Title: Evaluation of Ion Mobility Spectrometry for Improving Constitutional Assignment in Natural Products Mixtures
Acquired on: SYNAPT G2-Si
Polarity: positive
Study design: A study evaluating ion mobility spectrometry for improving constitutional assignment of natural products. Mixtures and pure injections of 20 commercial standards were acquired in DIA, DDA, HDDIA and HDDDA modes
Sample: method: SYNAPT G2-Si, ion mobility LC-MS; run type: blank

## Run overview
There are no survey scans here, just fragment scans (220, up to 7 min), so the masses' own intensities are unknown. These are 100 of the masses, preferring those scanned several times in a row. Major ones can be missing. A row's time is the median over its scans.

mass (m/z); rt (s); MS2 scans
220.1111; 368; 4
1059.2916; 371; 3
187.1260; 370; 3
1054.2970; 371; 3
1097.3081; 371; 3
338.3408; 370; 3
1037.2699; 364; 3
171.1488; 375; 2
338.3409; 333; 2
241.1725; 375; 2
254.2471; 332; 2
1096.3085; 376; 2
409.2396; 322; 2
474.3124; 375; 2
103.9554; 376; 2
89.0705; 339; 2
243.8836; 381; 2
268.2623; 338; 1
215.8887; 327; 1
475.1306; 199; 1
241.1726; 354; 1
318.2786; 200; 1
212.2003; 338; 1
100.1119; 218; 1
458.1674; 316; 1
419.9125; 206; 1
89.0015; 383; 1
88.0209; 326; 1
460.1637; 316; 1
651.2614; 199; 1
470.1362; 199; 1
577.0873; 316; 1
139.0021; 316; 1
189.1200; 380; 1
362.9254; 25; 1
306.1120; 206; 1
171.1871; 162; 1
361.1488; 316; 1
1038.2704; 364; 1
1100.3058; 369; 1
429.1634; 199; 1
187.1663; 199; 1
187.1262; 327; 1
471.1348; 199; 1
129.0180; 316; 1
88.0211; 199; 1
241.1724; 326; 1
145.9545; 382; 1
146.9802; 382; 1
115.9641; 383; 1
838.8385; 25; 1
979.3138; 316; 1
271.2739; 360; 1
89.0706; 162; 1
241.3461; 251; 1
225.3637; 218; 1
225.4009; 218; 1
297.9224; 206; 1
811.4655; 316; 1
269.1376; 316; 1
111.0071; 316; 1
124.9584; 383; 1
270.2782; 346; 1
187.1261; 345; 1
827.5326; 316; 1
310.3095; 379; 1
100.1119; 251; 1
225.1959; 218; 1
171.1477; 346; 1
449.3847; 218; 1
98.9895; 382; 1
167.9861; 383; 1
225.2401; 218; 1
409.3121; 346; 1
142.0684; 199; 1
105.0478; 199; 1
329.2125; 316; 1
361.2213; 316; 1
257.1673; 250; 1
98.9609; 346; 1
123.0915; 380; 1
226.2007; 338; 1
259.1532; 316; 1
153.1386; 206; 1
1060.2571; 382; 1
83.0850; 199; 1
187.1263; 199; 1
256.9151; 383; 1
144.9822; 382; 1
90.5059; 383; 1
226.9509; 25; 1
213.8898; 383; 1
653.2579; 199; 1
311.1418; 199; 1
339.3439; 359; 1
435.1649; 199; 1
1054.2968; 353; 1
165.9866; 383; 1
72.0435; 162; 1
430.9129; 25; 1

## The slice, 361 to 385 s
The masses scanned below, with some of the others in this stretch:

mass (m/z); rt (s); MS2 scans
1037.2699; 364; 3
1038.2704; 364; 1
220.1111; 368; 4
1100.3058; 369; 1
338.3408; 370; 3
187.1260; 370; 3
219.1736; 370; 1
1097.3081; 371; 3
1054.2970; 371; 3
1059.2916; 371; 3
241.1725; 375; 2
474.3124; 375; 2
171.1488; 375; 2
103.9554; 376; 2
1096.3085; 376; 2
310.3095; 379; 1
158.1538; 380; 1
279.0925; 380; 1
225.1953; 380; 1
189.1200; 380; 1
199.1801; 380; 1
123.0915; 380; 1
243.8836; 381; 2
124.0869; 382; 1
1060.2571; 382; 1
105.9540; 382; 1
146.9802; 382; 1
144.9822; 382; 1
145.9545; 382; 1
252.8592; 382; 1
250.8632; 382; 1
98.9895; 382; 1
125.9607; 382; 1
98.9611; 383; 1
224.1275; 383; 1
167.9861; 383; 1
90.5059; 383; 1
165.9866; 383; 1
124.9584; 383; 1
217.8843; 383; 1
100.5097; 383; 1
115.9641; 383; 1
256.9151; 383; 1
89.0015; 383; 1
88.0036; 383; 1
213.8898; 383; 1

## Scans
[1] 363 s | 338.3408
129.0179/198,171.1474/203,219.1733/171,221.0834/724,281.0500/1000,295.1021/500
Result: Likely siloxane background ion.

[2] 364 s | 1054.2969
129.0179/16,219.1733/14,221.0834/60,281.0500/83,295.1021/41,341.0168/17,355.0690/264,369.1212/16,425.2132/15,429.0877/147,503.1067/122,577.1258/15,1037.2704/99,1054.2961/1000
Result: Neutral losses: NH3 to 1037.2704. By mass alone: 129.0179 C5H5O4+.

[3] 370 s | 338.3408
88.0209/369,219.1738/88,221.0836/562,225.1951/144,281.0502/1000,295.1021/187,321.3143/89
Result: Likely siloxane background ion.

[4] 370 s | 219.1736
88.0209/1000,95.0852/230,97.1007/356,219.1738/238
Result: Best ion formula, uncertain: C15H23O+. Some main peaks are unassigned, so the spectrum may be mixed.

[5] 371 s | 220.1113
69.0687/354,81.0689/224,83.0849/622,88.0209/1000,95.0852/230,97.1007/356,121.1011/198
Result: By mass alone: 97.1007 C7H13+, 95.0852 C7H11+, 83.0849 C6H11+.

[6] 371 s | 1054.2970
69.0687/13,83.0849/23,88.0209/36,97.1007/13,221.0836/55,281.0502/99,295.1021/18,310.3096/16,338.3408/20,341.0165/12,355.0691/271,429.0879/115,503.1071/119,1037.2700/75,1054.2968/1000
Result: Neutral losses: NH3 to 1037.2700. By mass alone: 83.0849 C6H11+.

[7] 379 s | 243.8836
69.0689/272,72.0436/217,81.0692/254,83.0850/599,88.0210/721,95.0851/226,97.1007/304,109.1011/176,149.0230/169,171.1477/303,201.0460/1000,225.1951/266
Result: Likely inorganic or metal-containing ion. A better scan would help confirm this.

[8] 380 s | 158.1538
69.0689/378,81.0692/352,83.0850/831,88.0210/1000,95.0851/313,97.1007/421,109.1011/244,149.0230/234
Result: Composition C9H20NO+; not identified further.
Assigned peaks: m/z 69.0689 C5H9+ (loss of C4H11NO); m/z 81.0692 C6H9+; m/z 83.0850 C6H11+ (loss of C3H9NO); m/z 95.0851 C7H11+; m/z 97.1007 C7H13+ (loss of C2H7NO); m/z 109.1011 C8H13+

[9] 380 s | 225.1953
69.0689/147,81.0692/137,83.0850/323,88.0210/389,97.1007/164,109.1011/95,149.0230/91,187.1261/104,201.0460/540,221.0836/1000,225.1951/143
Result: By mass alone: 109.1011 C8H13+, 97.1007 C7H13+, 83.0850 C6H11+, 81.0692 C6H9+.

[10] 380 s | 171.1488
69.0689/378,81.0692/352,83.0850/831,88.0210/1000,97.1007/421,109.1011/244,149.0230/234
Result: Likely formula C9H18N2O ([M+H]+, ion C9H19N2O+).
Assigned peaks: m/z 69.0689 C5H9+ (loss of C4H10N2O); m/z 81.0692 C6H9+ (loss of C3H10N2O); m/z 83.0850 C6H11+ (loss of C3H8N2O); m/z 97.1007 C7H13+ (loss of C2H6N2O); m/z 109.1011 C8H13+ (loss of CH6N2O)

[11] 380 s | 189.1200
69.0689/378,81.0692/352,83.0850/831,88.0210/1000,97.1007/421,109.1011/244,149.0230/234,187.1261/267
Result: Not annotated.

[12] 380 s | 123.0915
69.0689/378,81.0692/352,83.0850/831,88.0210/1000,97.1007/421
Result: Composition C7H11N2+; not identified further.
Assigned peaks: m/z 69.0689 C5H9+ (loss of C2H2N2); m/z 81.0692 C6H9+ (loss of CH2N2); m/z 83.0850 C6H11+ (loss of CN2)

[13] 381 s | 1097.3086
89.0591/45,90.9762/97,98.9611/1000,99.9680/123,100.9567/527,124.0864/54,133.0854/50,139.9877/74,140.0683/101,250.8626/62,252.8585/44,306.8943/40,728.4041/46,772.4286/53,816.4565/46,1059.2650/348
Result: By mass alone: 133.0854 C6H13O3+, 124.0864 C6H10N3+.

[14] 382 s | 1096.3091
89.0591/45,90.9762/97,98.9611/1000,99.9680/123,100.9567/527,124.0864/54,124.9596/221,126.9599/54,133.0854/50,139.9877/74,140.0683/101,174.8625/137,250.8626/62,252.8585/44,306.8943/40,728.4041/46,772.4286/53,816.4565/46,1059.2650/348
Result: By mass alone: 133.0854 C6H13O3+, 124.0864 C6H10N3+.

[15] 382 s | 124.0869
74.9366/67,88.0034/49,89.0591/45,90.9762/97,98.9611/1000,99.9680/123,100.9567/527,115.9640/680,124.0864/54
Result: Best ion formula, uncertain: C6H10N3+. Some main peaks are unassigned, so the spectrum may be mixed.

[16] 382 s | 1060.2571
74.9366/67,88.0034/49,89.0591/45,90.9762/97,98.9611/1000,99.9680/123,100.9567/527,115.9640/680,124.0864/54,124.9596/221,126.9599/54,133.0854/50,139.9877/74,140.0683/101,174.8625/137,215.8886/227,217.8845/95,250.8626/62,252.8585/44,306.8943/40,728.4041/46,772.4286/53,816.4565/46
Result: By mass alone: 133.0854 C6H13O3+, 124.0864 C6H10N3+.

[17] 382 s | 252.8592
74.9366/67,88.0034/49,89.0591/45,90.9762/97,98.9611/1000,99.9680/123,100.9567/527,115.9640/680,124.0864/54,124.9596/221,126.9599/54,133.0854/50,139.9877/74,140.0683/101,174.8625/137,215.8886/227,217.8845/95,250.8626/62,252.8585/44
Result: Likely inorganic or metal-containing ion.

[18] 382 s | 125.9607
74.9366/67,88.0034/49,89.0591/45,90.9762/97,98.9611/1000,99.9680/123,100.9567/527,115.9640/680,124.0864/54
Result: Likely inorganic or metal-containing ion.

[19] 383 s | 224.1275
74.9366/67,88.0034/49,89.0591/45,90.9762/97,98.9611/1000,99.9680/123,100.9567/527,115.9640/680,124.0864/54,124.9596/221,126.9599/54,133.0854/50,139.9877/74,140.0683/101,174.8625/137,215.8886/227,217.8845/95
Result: Unassigned.

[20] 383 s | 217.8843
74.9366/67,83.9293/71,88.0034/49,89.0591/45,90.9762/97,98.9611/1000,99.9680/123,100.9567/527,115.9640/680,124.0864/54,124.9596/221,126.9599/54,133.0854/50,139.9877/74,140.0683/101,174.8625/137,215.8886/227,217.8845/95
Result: Likely inorganic or metal-containing ion.

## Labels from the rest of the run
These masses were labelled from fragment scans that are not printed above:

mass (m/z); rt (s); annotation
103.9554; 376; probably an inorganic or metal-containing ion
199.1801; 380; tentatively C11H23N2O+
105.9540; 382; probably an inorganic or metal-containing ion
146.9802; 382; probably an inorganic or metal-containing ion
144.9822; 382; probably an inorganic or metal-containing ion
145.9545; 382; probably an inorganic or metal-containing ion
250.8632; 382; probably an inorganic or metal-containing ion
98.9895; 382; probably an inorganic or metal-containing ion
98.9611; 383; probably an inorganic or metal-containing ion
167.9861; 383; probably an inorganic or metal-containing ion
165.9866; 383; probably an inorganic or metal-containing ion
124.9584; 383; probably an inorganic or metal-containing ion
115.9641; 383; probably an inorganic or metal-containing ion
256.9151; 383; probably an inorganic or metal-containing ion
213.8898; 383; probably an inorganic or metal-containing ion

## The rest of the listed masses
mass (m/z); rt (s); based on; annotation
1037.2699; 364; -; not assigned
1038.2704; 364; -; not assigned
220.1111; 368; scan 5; not assigned
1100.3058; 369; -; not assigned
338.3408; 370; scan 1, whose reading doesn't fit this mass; not assigned
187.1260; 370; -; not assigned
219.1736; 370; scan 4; tentatively C15H23O+ (the spectrum may be mixed)
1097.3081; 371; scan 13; not assigned
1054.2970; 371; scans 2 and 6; not assigned
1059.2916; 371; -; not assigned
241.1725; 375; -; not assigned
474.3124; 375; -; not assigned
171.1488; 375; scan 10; probably C9H18N2O [M+H]+
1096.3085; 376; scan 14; not assigned
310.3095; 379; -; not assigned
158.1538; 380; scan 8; C9H20NO+
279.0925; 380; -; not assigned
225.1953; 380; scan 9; not assigned
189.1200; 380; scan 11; not assigned
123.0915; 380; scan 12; C7H11N2+
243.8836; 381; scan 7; probably an inorganic or metal-containing ion
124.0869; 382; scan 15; tentatively C6H10N3+ (the spectrum may be mixed)
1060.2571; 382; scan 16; not assigned
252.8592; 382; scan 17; probably an inorganic or metal-containing ion
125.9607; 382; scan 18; probably an inorganic or metal-containing ion
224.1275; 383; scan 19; not assigned
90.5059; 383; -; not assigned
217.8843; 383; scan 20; probably an inorganic or metal-containing ion
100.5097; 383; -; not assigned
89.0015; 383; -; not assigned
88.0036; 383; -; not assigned